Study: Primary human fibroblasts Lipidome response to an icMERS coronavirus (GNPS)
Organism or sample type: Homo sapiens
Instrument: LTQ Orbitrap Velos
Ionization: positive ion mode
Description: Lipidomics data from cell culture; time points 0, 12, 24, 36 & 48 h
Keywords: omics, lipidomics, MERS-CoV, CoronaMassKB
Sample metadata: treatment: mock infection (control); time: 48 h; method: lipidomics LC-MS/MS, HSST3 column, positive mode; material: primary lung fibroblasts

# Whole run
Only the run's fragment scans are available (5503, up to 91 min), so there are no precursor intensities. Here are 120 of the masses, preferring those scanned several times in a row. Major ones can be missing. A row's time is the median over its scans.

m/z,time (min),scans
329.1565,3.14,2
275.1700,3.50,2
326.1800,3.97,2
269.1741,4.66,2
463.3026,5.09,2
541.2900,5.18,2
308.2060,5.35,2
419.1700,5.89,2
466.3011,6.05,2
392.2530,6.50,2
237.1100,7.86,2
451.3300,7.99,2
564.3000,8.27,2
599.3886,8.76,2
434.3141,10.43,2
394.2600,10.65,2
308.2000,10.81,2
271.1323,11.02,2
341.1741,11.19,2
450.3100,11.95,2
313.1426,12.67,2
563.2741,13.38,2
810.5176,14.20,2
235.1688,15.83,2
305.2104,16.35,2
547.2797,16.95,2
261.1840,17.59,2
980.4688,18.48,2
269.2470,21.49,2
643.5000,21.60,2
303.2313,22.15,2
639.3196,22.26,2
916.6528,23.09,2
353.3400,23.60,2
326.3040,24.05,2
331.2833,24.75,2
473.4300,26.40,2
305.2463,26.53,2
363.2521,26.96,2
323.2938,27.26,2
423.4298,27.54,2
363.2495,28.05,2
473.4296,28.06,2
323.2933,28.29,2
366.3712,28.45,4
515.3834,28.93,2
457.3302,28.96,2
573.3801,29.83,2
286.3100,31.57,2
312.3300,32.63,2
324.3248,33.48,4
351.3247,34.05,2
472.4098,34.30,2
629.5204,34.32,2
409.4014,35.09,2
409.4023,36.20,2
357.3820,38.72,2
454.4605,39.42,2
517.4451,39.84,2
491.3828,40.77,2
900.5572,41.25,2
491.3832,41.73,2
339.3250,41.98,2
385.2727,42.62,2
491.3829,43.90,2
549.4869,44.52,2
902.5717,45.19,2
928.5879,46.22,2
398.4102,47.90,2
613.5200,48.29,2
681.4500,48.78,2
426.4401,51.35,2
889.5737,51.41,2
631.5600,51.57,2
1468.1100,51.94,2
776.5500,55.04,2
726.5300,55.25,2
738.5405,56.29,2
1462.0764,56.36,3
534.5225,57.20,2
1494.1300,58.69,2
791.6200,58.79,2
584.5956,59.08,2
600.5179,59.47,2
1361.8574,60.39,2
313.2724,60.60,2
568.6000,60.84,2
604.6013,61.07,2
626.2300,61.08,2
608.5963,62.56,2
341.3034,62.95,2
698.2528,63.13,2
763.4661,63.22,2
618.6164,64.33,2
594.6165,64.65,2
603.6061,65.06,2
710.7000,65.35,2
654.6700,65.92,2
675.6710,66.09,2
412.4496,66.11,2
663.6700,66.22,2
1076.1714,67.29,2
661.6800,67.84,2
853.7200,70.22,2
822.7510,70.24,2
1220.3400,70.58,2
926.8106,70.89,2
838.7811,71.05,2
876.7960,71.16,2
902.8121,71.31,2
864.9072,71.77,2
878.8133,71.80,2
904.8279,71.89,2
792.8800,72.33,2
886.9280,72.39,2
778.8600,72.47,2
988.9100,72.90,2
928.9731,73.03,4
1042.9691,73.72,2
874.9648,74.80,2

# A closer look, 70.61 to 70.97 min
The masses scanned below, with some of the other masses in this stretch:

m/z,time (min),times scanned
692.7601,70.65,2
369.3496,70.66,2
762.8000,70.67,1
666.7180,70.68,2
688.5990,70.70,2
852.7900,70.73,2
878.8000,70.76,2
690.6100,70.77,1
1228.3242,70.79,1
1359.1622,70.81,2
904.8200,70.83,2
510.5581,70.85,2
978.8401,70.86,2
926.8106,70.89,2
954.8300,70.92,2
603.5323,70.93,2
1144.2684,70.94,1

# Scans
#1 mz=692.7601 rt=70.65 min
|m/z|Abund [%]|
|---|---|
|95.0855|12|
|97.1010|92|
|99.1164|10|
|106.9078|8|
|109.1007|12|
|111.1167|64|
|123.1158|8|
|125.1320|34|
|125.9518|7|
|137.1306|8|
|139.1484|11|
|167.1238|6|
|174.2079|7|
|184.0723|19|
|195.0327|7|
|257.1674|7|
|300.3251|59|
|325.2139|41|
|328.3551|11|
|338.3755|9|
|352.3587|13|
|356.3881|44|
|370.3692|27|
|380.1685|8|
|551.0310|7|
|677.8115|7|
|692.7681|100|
Reads as inorganic or metal-containing ion. A better scan would help confirm this.

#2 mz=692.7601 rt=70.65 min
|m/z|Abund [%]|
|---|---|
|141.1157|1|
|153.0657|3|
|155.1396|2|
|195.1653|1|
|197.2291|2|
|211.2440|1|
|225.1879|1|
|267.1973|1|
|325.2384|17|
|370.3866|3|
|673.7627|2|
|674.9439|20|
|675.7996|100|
Reads as inorganic or metal-containing ion. A better scan would help confirm this.

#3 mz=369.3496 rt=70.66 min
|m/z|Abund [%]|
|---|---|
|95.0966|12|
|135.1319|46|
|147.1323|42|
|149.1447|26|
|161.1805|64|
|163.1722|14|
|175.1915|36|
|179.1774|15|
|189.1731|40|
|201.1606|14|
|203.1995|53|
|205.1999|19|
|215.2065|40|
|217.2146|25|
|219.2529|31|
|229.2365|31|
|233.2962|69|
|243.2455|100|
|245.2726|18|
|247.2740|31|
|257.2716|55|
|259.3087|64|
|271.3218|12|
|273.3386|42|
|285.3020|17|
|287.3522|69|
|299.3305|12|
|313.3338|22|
The ion is C27H45+. A better scan would help confirm this. Much of the strong signal is not assigned to this ion.

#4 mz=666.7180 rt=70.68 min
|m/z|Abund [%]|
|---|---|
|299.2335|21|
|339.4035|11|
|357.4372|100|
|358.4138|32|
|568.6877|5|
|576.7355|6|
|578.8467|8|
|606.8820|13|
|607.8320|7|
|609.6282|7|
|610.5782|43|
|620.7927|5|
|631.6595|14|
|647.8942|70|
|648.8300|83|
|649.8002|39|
Reads as inorganic or metal-containing ion.

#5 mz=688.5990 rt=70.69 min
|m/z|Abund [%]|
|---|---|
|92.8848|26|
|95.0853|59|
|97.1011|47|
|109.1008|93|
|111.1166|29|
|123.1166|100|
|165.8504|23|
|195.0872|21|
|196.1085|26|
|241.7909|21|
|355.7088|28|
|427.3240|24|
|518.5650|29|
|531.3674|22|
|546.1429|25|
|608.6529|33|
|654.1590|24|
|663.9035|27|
Best ion formula, uncertain: C47H78NO2+.
Annotated peaks:
518.5650: C36H72N+ loss of C11H6O2
123.1166: C9H15+
111.1166: C8H15+
109.1008: C8H13+
97.1011: C7H13+
95.0853: C7H11+

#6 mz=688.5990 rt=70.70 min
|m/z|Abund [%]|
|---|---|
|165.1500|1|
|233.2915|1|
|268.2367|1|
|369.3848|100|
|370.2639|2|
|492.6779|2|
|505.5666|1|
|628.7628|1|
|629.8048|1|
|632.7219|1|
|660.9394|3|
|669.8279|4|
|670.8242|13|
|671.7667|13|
Best ion formula, uncertain: C47H78NO2+. A better scan would help confirm this. Much of the strong signal is not assigned to this ion.

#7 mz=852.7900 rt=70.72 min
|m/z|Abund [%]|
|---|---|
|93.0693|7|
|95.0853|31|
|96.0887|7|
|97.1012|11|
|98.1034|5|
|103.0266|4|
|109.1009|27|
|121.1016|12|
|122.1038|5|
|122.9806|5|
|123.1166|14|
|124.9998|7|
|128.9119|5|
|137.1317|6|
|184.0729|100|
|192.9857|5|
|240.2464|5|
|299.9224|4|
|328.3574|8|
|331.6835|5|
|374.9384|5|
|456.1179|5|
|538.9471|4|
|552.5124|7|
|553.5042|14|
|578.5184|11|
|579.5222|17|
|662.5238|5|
By mass alone: 137.1317 C10H17+, 123.1166 C9H15+, 121.1016 C9H13+, 109.1009 C8H13+, 97.1012 C7H13+, 95.0853 C7H11+, 93.0693 C7H9+. No confident formula. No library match.

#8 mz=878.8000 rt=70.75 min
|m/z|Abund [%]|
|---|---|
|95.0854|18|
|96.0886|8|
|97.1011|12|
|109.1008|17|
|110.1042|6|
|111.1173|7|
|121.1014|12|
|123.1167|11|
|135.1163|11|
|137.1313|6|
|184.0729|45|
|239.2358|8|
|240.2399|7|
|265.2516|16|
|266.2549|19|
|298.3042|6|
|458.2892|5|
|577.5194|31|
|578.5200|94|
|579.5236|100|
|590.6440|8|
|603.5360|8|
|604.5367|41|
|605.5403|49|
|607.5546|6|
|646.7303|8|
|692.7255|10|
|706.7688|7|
By mass alone: 137.1313 C10H17+, 135.1163 C10H15+, 123.1167 C9H15+, 121.1014 C9H13+, 111.1173 C8H15+, 109.1008 C8H13+, 97.1011 C7H13+, 95.0854 C7H11+. No confident formula. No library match.

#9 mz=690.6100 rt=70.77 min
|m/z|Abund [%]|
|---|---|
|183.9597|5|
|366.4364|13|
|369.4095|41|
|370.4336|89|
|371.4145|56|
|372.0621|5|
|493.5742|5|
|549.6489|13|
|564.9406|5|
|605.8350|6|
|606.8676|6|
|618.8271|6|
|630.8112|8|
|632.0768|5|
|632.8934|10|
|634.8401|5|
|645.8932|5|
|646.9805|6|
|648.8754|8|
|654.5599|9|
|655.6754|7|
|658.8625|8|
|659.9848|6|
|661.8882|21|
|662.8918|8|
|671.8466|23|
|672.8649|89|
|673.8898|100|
Reads as inorganic or metal-containing ion.

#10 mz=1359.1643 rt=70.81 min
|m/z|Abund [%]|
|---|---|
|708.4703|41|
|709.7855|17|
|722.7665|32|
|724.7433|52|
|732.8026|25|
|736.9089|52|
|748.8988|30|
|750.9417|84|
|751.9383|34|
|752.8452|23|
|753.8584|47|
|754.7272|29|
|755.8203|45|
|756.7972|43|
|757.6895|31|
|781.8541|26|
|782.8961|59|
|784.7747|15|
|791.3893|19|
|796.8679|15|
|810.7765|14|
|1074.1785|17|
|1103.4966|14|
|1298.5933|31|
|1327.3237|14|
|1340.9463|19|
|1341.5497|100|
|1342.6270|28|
Best ion formula, uncertain: C94H152NO4+. Another ion of the same compound would help confirm this. Much of the strong signal is not assigned to this ion.

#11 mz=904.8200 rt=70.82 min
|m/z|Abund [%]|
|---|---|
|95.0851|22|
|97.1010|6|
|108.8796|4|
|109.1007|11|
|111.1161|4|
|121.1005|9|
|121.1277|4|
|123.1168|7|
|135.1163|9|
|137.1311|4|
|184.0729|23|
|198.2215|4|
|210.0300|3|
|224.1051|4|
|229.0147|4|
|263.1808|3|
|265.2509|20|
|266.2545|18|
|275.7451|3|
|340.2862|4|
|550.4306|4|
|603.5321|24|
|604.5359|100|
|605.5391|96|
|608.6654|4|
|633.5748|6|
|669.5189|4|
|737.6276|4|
Best ion formula, uncertain: C57H108NO6+. The selected precursor is its M+2 isotope peak.

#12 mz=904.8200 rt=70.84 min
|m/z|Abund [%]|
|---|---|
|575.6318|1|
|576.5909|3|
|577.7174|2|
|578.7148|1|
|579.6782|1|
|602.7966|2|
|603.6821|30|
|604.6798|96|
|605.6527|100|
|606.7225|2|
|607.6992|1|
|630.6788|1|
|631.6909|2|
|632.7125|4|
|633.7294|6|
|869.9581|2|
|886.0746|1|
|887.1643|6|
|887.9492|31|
Best ion formula, uncertain: C57H108NO6+. The selected precursor is its M+2 isotope peak.

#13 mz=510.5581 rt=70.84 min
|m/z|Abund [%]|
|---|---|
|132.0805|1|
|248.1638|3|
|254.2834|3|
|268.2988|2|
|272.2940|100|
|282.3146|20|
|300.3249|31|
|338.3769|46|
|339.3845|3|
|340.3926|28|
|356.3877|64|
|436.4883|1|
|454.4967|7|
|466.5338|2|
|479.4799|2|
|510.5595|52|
Likely formula C34H72NO ([M]+, ion C34H72NO+).
Possible structures for C34H72NO [M]+ (probability):
CCCCCCCCCCCCCCCCC[N+](CCO)(CCCC)CCCCCCCCCCC (in silico): 14%
something else: 86%
Annotated peaks:
510.5595: C34H72NO+ precursor
454.4967: C30H64NO+ loss of C4H8
356.3877: C23H50NO+ loss of C11H22
340.3926: C23H50N+ loss of C11H22O
338.3769: C23H48N+ loss of C11H24O
300.3249: C19H42NO+
282.3146: C19H40N+
272.2940: C17H38NO+

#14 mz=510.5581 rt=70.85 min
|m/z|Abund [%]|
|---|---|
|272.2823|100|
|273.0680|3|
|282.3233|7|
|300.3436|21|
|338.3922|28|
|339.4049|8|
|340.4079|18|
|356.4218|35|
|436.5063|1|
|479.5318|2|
The ion is C34H72NO+. A better scan would help confirm this. Much of the strong signal is not assigned to this ion.

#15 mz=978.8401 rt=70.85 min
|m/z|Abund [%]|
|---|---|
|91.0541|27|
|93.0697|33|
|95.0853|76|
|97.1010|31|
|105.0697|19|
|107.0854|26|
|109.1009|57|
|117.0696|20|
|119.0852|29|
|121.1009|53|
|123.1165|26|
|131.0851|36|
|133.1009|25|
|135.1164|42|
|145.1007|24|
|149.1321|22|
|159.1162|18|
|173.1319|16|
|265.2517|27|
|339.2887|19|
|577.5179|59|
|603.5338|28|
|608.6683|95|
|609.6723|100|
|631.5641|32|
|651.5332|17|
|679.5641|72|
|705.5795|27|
Best ion formula, uncertain: C63H112NO6+. Class: Glycerolipids.
Annotated peaks:
705.5795: C47H77O4+
679.5641: C45H75O4+
651.5332: C43H71O4+
631.5641: C41H75O4+
608.6683: C41H86NO+
603.5338: C39H71O4+
577.5179: C37H69O4+
339.2887: C21H39O3+
265.2517: C18H33O+
173.1319: C13H17+
159.1162: C12H15+
149.1321: C11H17+
145.1007: C11H13+
135.1164: C10H15+
133.1009: C10H13+
131.0851: C10H11+
123.1165: C9H15+
121.1009: C9H13+
119.0852: C9H11+
117.0696: C9H9+
109.1009: C8H13+
107.0854: C8H11+
105.0697: C8H9+
97.1010: C7H13+
95.0853: C7H11+
93.0697: C7H9+
91.0541: C7H7+

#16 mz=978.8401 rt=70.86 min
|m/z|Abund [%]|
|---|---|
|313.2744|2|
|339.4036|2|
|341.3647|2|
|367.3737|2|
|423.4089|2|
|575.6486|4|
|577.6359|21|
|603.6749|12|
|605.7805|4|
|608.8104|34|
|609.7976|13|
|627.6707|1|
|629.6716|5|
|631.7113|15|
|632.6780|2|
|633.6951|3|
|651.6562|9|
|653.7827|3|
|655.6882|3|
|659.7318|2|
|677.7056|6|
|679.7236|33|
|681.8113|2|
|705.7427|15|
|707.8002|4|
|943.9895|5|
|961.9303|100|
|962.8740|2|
Best ion formula, uncertain: C63H112NO6+. A better scan would help confirm this.

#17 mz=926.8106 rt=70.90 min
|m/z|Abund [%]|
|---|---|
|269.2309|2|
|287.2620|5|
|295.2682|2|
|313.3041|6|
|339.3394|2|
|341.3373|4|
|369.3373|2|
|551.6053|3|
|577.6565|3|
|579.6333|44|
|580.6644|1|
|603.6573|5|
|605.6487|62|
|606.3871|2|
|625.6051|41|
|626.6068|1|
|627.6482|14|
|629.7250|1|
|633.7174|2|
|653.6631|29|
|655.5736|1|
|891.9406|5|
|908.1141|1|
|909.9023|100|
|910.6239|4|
Best ion formula, uncertain: C59H108NO6+. A better scan would help confirm this.

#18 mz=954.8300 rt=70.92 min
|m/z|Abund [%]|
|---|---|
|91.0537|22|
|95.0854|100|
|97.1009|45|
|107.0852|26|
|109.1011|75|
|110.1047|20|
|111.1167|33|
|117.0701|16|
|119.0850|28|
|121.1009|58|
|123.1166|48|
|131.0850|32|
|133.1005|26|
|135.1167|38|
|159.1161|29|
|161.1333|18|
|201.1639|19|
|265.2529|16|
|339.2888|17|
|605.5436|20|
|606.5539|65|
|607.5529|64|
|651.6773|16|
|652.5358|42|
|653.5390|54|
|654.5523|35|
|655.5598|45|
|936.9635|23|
By mass alone: 159.1161 C12H15+, 135.1167 C10H15+, 133.1005 C10H13+, 131.0850 C10H11+, 123.1166 C9H15+, 121.1009 C9H13+, 119.0850 C9H11+, 117.0701 C9H9+, 111.1167 C8H15+, 109.1011 C8H13+, 107.0852 C8H11+, 97.1009 C7H13+, 95.0854 C7H11+, 91.0537 C7H7+. No confident formula. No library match.

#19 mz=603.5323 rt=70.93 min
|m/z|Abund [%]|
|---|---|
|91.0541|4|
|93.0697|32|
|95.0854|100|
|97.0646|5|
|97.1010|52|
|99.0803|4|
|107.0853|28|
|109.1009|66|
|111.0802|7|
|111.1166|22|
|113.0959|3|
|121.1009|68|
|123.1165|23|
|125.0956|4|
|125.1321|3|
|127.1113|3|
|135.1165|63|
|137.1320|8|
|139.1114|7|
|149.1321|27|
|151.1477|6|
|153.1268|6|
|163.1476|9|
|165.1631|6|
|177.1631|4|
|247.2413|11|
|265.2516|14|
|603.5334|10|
The ion is C39H71O4+.
Annotated peaks:
603.5334: C39H71O4+ precursor
265.2516: C18H33O+
247.2413: C18H31+
165.1631: C12H21+
163.1476: C12H19+
153.1268: C10H17O+
151.1477: C11H19+
149.1321: C11H17+
139.1114: C9H15O+
137.1320: C10H17+
135.1165: C10H15+
125.0956: C8H13O+
123.1165: C9H15+
121.1009: C9H13+
111.1166: C8H15+
111.0802: C7H11O+
109.1009: C8H13+
107.0853: C8H11+
97.1010: C7H13+
97.0646: C6H9O+
95.0854: C7H11+
93.0697: C7H9+

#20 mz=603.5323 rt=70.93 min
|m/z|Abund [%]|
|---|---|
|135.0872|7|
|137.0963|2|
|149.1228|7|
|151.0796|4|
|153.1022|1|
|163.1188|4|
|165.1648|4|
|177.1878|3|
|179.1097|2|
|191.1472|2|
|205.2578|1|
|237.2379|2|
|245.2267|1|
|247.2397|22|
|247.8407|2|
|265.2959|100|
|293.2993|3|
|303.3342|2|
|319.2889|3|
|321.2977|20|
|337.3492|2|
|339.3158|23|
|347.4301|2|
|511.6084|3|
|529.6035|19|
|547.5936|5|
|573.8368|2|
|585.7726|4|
The ion is C39H71O4+. A better scan would help confirm this. Much of the strong signal is not assigned to this ion.

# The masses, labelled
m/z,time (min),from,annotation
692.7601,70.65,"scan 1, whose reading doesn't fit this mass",unknown
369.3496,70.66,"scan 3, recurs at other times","probably C27H45+ (the spectrum may be mixed) (perhaps background, or a peak's tail)"
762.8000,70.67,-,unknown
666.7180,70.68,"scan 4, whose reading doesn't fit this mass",unknown
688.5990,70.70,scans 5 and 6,tentatively C47H78NO2+
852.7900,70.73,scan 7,unknown
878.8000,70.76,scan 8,unknown
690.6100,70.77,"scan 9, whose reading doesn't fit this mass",unknown
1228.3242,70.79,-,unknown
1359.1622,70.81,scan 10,tentatively C94H152NO4+ (the spectrum may be mixed)
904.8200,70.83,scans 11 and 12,perhaps an isotope peak of C57H108NO6+
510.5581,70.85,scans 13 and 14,probably C34H72NO [M]+
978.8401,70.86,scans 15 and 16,tentatively C63H112NO6+
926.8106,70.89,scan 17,tentatively C59H108NO6+
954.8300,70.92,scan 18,unknown
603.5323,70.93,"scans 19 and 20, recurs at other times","C39H71O4+ (perhaps background, or a peak's tail)"
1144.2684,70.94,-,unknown